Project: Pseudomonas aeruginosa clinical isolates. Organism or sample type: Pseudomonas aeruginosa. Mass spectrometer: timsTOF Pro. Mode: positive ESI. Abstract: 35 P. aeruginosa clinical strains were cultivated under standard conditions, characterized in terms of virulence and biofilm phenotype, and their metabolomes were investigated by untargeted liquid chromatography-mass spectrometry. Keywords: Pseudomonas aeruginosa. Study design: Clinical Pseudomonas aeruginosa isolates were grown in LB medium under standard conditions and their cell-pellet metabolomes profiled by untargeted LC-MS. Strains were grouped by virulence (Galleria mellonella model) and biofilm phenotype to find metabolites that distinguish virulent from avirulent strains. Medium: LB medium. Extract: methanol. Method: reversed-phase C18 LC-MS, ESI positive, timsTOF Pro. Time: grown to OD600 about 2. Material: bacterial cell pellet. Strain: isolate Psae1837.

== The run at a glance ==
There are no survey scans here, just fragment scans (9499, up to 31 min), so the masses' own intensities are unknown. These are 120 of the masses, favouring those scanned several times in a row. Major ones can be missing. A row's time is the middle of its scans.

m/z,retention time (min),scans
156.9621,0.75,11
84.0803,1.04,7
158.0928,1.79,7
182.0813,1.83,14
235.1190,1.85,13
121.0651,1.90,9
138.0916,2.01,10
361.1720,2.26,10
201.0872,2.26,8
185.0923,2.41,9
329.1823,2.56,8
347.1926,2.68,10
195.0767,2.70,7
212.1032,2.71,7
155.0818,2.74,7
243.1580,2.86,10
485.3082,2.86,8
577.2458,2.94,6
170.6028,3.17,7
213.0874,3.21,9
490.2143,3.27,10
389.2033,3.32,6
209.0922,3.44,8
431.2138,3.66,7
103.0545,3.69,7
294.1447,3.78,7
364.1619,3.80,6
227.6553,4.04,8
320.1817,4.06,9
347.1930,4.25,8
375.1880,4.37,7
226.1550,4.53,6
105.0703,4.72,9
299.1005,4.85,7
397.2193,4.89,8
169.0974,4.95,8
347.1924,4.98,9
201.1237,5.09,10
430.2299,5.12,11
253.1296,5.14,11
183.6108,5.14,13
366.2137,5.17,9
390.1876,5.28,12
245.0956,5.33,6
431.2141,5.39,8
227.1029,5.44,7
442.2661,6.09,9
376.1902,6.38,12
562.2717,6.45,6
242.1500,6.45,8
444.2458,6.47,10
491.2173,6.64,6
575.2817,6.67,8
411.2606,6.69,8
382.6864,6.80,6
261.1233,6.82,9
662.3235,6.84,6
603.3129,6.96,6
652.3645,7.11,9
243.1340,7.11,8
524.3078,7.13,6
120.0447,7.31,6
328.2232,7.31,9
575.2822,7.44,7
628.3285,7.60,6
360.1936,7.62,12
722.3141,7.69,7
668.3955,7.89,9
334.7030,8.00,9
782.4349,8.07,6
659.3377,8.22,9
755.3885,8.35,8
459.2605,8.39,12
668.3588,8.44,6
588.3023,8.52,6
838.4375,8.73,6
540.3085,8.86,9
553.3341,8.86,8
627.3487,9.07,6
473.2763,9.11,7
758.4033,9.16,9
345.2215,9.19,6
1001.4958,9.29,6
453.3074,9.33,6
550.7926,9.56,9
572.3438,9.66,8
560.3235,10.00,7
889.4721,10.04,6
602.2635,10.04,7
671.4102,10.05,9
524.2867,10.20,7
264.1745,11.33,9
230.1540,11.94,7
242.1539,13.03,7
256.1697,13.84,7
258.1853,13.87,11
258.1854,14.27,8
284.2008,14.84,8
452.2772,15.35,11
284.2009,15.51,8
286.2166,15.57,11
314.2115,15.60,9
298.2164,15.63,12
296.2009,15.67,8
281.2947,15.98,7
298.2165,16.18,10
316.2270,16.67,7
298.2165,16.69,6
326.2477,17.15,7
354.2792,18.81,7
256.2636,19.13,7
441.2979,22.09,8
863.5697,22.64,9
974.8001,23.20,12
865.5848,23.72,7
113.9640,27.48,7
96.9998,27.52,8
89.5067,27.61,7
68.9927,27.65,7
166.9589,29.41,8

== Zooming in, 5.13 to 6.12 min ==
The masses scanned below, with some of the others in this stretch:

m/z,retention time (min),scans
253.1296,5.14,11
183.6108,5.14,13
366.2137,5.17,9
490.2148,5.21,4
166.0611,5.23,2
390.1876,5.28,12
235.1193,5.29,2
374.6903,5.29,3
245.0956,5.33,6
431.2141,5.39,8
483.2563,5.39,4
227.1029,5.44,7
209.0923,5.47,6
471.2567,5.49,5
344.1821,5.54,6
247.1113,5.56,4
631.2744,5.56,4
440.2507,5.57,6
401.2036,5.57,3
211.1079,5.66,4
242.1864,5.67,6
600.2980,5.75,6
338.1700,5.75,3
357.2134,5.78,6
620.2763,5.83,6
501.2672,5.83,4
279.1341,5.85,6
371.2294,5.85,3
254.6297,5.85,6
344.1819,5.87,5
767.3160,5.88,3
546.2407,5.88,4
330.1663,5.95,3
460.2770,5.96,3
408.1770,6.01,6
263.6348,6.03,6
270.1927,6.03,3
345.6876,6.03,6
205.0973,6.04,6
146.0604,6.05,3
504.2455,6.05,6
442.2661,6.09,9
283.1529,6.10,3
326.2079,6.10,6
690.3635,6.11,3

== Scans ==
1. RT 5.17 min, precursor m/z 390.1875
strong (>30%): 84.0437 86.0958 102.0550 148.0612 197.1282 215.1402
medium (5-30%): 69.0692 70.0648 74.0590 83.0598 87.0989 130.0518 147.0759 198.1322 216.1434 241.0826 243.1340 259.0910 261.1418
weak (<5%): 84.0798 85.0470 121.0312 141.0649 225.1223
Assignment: [M+H]+ of C16H27N3O8; a weak lead is Glu-Leu-Glu, CC(C)CC(NC(=O)C(N)CCC(=O)O)C(=O)NC(CCC(=O)O)C(=O)O or something close to it. Likely class: Polypeptides.
Fragment ions:
  m/z 69.0692 C5H9+
  m/z 70.0648 C4H8N+
  m/z 83.0598 C4H7N2+
  m/z 84.0437 C4H6NO+
  m/z 86.0958 C5H12N+
  m/z 102.0550 C4H8NO2+
  m/z 147.0759 C5H11N2O3+
  m/z 148.0612 C5H10NO4+
  m/z 197.1282 C10H17N2O2+
  m/z 215.1402 C10H19N2O3+
  m/z 241.0826 C10H13N2O5+
  m/z 243.1340 C11H19N2O4+

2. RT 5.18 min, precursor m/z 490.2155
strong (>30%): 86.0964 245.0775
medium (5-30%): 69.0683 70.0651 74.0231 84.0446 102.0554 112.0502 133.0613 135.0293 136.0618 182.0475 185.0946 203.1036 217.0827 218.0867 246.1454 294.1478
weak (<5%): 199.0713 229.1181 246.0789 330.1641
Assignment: Likely magnesium adduct ion: MgC18H34N4O10+.

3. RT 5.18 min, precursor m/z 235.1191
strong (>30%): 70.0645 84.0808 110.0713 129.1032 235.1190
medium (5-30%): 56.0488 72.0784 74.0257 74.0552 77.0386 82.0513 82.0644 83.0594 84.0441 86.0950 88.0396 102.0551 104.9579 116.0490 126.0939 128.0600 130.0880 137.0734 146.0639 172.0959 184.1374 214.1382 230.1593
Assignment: Tentative composition C11H15N4O2+.
Ranked candidates for C11H14N4O2 [M+H]+:
  Cyclo(his-pro), O=C1C(Cc2cnc[nH]2)N=C(O)C2CCCN12: 0.34
  other: 0.66
Fragment ions:
  m/z 56.0488 C3H6N+
  m/z 70.0645 C4H8N+
  m/z 77.0386 C6H5+
  m/z 82.0644 C5H8N+
  m/z 84.0441 C4H6NO+
  m/z 84.0808 C5H10N+
  m/z 88.0396 C3H6NO2+
  m/z 102.0551 C4H8NO2+
  m/z 110.0713 C5H8N3+
  m/z 116.0490 C8H6N+
  m/z 235.1190 precursor

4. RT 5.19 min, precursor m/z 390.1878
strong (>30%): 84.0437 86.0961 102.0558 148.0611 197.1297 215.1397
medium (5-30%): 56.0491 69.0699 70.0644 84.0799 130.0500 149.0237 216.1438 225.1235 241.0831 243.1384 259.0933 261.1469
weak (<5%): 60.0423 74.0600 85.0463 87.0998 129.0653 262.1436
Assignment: [M+H]+ of C16H27N3O8; a weak lead is Glu-Leu-Glu, CC(C)CC(NC(=O)C(N)CCC(=O)O)C(=O)NC(CCC(=O)O)C(=O)O or something close to it. Likely class: Polypeptides.
Fragment ions:
  m/z 56.0491 C3H6N+
  m/z 69.0699 C5H9+
  m/z 70.0644 C4H8N+
  m/z 74.0600 C3H8NO+
  m/z 84.0437 C4H6NO+
  m/z 86.0961 C5H12N+
  m/z 102.0558 C4H8NO2+
  m/z 129.0653 C5H9N2O2+
  m/z 130.0500 C5H8NO3+
  m/z 148.0611 C5H10NO4+
  m/z 149.0237 C8H5O3+
  m/z 197.1297 C10H17N2O2+
  m/z 215.1397 C10H19N2O3+
  m/z 225.1235 C11H17N2O3+
  m/z 241.0831 C10H13N2O5+
  m/z 259.0933 C10H15N2O6+
  m/z 262.1436 C15H20NO3+

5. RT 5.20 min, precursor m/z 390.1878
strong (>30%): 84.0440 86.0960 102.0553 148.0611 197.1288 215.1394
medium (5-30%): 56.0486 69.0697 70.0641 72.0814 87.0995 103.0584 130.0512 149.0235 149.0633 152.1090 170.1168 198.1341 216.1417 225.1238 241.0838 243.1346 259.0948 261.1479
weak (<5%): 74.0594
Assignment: [M+H]+ of C16H27N3O8; a weak lead is Glu-Leu-Glu, CC(C)CC(NC(=O)C(N)CCC(=O)O)C(=O)NC(CCC(=O)O)C(=O)O or something close to it.
Fragment ions:
  m/z 56.0486 C3H6N+
  m/z 69.0697 C5H9+
  m/z 72.0814 C4H10N+
  m/z 74.0594 C3H8NO+
  m/z 84.0440 C4H6NO+
  m/z 86.0960 C5H12N+
  m/z 102.0553 C4H8NO2+
  m/z 148.0611 C5H10NO4+
  m/z 149.0235 C8H5O3+
  m/z 170.1168 C9H16NO2+
  m/z 197.1288 C10H17N2O2+
  m/z 215.1394 C10H19N2O3+
  m/z 225.1238 C11H17N2O3+
  m/z 243.1346 C11H19N2O4+
  m/z 259.0948 C13H13N3O3+•
  m/z 261.1479 C14H19N3O2+•

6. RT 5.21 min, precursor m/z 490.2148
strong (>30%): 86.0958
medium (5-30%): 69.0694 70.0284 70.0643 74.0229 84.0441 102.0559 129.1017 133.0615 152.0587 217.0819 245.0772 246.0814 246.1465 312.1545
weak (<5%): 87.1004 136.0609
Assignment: Likely magnesium adduct ion: MgC18H34N4O10+.

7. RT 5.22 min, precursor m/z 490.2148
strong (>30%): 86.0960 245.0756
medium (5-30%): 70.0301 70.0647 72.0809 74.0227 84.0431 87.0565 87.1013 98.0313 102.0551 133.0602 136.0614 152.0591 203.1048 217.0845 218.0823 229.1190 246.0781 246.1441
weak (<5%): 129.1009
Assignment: Likely magnesium adduct ion: MgC18H34N4O10+.

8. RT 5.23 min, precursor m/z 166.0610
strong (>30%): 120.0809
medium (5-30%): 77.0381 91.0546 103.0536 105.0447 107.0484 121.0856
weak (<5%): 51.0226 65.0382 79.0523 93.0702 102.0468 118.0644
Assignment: By mass alone: 105.0447 C6H5N2+, 91.0546 C7H7+, 77.0381 C6H5+. Possible markers: 91.0546 (benzyl or tropylium).

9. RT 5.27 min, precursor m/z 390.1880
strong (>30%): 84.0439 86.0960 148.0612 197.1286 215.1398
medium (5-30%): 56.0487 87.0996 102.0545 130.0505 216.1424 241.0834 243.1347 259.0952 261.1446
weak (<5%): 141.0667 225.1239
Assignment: [M+H]+ of C16H27N3O8; a weak lead is Glu-Leu-Glu, CC(C)CC(NC(=O)C(N)CCC(=O)O)C(=O)NC(CCC(=O)O)C(=O)O or something close to it.
Fragment ions:
  m/z 56.0487 C3H6N+
  m/z 84.0439 C4H6NO+
  m/z 86.0960 C5H12N+
  m/z 102.0545 C4H8NO2+
  m/z 130.0505 C5H8NO3+
  m/z 141.0667 C6H9N2O2+
  m/z 148.0612 C5H10NO4+
  m/z 197.1286 C10H17N2O2+
  m/z 215.1398 C10H19N2O3+
  m/z 225.1239 C11H17N2O3+
  m/z 241.0834 C10H13N2O5+
  m/z 243.1347 C11H19N2O4+
  m/z 259.0952 C13H13N3O3+•
  m/z 261.1446 C11H21N2O5+

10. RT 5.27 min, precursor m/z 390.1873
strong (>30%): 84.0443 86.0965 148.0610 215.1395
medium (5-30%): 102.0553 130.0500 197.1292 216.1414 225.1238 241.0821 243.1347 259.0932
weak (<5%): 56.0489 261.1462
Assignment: [M+H]+ of C16H27N3O8; a weak lead is Glu-Leu-Glu, CC(C)CC(NC(=O)C(N)CCC(=O)O)C(=O)NC(CCC(=O)O)C(=O)O or something close to it.
Fragment ions:
  m/z 56.0489 C3H6N+
  m/z 84.0443 C4H6NO+
  m/z 86.0965 C5H12N+
  m/z 102.0553 C4H8NO2+
  m/z 130.0500 C5H8NO3+
  m/z 148.0610 C5H10NO4+
  m/z 197.1292 C10H17N2O2+
  m/z 215.1395 C10H19N2O3+
  m/z 225.1238 C11H17N2O3+
  m/z 241.0821 C10H13N2O5+
  m/z 243.1347 C11H19N2O4+
  m/z 259.0932 C10H15N2O6+

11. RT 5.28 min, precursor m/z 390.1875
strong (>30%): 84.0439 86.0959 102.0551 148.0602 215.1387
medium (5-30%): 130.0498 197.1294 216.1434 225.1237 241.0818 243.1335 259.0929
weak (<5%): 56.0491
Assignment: [M+H]+ of C16H27N3O8; a weak lead is Glu-Leu-Glu, CC(C)CC(NC(=O)C(N)CCC(=O)O)C(=O)NC(CCC(=O)O)C(=O)O or something close to it.
Fragment ions:
  m/z 56.0491 C3H6N+
  m/z 84.0439 C4H6NO+
  m/z 86.0959 C5H12N+
  m/z 102.0551 C4H8NO2+
  m/z 130.0498 C5H8NO3+
  m/z 148.0602 C5H10NO4+
  m/z 197.1294 C10H17N2O2+
  m/z 215.1387 C10H19N2O3+
  m/z 225.1237 C11H17N2O3+
  m/z 241.0818 C10H13N2O5+
  m/z 243.1335 C11H19N2O4+
  m/z 259.0929 C10H15N2O6+

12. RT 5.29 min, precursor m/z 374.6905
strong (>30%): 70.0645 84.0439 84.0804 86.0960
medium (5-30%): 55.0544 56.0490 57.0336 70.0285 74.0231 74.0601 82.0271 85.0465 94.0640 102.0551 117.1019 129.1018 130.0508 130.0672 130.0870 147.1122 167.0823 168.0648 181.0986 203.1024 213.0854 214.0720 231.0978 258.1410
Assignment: By mass alone: 130.0870 C6H12NO2+, 130.0508 C5H8NO3+, 117.1019 C5H13N2O+, 102.0551 C4H8NO2+, 86.0960 C5H12N+, 84.0804 C5H10N+, 84.0439 C4H6NO+, 74.0601 C3H8NO+, 74.0231 C2H4NO2+, 70.0645 C4H8N+, 70.0285 C3H4NO+, 57.0336 C3H5O+, 56.0490 C3H6N+, 55.0544 C4H7+. Possible markers: 86.0960 (leucine or isoleucine immonium), 84.0804 (lysine or pipecolate immonium), 84.0439 (glutamate or glutamine fragment).

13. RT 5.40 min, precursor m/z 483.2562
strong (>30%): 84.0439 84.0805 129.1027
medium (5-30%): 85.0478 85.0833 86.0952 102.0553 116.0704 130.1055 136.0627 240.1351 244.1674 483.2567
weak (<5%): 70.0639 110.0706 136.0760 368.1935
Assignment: Ion C21H35N6O7+, likely [M+H]+ of C21H34N6O7; structure open.
Ranked candidates for C21H34N6O7 [M+H]+:
  NCCCCC(NC(=O)C(CCC(N)=O)NC(=O)C1CCC(=O)N1)C(=O)N1CCCC1C(=O)O (in silico): 0.20
  other: 0.80
Fragment ions:
  m/z 84.0439 C4H6NO+
  m/z 84.0805 C5H10N+
  m/z 102.0553 C4H8NO2+
  m/z 110.0706 C5H8N3+
  m/z 116.0704 C5H10NO2+
  m/z 129.1027 C6H13N2O+
  m/z 136.0627 C5H6N5+
  m/z 136.0760 C8H10NO+
  m/z 240.1351 C11H18N3O3+
  m/z 368.1935 C16H26N5O5+
  m/z 483.2567 precursor

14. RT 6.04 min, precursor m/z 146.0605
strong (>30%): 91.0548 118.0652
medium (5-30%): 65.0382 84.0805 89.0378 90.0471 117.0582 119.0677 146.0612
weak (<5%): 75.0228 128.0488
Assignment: Ion formula C9H8NO+; adduct and structure open. May be an in-source fragment.
Fragment ions:
  m/z 65.0382 C5H5+
  m/z 89.0378 C7H5+
  m/z 91.0548 C7H7+
  m/z 117.0582 C8H7N+•
  m/z 118.0652 C8H8N+
  m/z 128.0488 C9H6N+
  m/z 146.0612 precursor

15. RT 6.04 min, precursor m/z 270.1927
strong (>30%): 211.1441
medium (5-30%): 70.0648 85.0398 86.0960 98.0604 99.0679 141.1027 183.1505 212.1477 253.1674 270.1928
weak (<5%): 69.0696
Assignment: Ion C12H24N5O2+, likely [M+H]+ of C12H23N5O2; structure open.
Ranked candidates for C12H23N5O2 [M+H]+:
  cyclo(L-Leu-Arg), CC(C)CC1NC(=O)C(CCCNC(=N)N)NC1=O: 0.44
  CCC(C)C1NC(=O)C(CCCNC(=N)N)NC1=O (in silico): 0.07
  other: 0.49
Fragment ions:
  m/z 69.0696 C5H9+
  m/z 70.0648 C4H8N+
  m/z 85.0398 C3H5N2O+
  m/z 86.0960 C5H12N+
  m/z 98.0604 C5H8NO+
  m/z 141.1027 C7H13N2O+
  m/z 211.1441 C11H19N2O2+
  m/z 253.1674 C12H21N4O2+
  m/z 270.1928 precursor

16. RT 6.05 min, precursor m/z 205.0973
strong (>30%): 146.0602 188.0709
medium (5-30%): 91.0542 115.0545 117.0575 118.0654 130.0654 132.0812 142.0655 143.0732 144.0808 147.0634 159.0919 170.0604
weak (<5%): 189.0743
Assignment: Neutral formula C11H12N2O2 ([M+H]+); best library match Tryptophan, SMILES NC(Cc1c[nH]c2ccccc12)C(=O)O.
Fragment ions:
  m/z 91.0542 C7H7+
  m/z 115.0545 C9H7+
  m/z 117.0575 C8H7N+•
  m/z 118.0654 C8H8N+
  m/z 130.0654 C9H8N+ indolylmethyl (quinolinium)
  m/z 132.0812 C9H10N+
  m/z 142.0655 C10H8N+
  m/z 143.0732 C10H9N+•
  m/z 144.0808 C10H10N+
  m/z 146.0602 C9H8NO+
  m/z 159.0919 C10H11N2+ tryptophan immonium
  m/z 170.0604 C11H8NO+
  m/z 188.0709 C11H10NO2+

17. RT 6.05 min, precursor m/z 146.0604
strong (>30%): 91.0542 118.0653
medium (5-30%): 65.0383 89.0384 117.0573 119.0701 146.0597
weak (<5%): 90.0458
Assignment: Ion formula C9H8NO+; adduct and structure open. May be an in-source fragment.
Fragment ions:
  m/z 65.0383 C5H5+
  m/z 89.0384 C7H5+
  m/z 91.0542 C7H7+
  m/z 117.0573 C8H7N+•
  m/z 118.0653 C8H8N+
  m/z 146.0597 precursor

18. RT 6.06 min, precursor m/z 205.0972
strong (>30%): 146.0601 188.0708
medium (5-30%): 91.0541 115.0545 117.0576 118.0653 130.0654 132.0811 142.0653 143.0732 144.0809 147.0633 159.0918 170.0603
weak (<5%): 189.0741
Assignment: Level 2: Tryptophan | C11H12N2O2 | [M+H]+ | NC(Cc1c[nH]c2ccccc12)C(=O)O.
Fragment ions:
  m/z 91.0541 C7H7+
  m/z 115.0545 C9H7+
  m/z 117.0576 C8H7N+•
  m/z 118.0653 C8H8N+
  m/z 130.0654 C9H8N+ indolylmethyl (quinolinium)
  m/z 132.0811 C9H10N+
  m/z 142.0653 C10H8N+
  m/z 143.0732 C10H9N+•
  m/z 144.0809 C10H10N+
  m/z 146.0601 C9H8NO+
  m/z 159.0918 C10H11N2+ tryptophan immonium
  m/z 170.0603 C11H8NO+
  m/z 188.0708 C11H10NO2+

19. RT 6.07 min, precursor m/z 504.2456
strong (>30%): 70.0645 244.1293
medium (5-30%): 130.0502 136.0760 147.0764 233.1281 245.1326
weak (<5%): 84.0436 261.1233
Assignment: Ion formula C24H34N5O7+; adduct and structure open. Likely class: Polypeptides.
Fragment ions:
  m/z 70.0645 C4H8N+
  m/z 84.0436 C4H6NO+
  m/z 130.0502 C5H8NO3+
  m/z 136.0760 C8H10NO+
  m/z 147.0764 C5H11N2O3+
  m/z 233.1281 C13H17N2O2+
  m/z 244.1293 C10H18N3O4+
  m/z 261.1233 C14H17N2O3+

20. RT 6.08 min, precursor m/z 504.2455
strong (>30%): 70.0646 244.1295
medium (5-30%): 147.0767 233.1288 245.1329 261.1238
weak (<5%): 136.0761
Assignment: Ion formula C24H34N5O7+; adduct and structure open.
Fragment ions:
  m/z 70.0646 C4H8N+
  m/z 136.0761 C8H10NO+
  m/z 147.0767 C5H11N2O3+
  m/z 233.1288 C13H17N2O2+
  m/z 244.1295 C10H18N3O4+
  m/z 261.1238 C14H17N2O3+

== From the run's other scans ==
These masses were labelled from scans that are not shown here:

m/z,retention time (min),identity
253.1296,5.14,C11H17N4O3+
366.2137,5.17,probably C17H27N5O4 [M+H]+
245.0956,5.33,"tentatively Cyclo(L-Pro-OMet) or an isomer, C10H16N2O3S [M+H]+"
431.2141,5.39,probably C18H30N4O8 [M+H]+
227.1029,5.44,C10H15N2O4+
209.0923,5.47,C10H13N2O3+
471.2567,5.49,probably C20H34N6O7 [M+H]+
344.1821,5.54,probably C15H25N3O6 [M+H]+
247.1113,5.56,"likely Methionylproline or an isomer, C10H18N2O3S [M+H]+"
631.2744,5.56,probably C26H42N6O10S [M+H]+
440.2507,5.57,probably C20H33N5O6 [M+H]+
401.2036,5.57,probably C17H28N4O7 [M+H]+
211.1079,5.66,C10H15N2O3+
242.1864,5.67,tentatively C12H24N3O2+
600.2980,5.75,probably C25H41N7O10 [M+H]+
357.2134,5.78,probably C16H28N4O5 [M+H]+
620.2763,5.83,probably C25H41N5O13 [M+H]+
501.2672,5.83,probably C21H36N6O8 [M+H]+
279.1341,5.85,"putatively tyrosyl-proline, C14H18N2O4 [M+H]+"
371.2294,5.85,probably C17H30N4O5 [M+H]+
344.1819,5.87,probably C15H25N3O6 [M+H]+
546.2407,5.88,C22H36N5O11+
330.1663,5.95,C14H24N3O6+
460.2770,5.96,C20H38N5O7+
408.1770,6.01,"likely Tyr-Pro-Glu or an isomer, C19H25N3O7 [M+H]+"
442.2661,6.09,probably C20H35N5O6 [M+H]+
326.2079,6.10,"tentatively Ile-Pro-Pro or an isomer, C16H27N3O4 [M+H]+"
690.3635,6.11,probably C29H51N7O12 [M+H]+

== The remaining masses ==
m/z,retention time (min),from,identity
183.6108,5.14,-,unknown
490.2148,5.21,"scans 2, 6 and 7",probably a magnesium adduct ion
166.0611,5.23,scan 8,unknown
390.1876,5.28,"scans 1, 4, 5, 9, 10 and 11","tentatively Glu-Leu-Glu or an isomer, C16H27N3O8 [M+H]+"
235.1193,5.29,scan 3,tentatively C11H15N4O2+
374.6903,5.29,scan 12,unknown
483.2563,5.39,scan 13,probably C21H34N6O7 [M+H]+
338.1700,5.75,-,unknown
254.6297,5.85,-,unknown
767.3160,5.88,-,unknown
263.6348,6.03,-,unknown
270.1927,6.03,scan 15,probably C12H23N5O2 [M+H]+
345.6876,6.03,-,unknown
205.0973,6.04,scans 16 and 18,"putatively Tryptophan, C11H12N2O2 [M+H]+"
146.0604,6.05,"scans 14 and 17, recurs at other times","C9H8NO+ (perhaps background, or a peak's tail)"
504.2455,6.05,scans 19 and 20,C24H34N5O7+
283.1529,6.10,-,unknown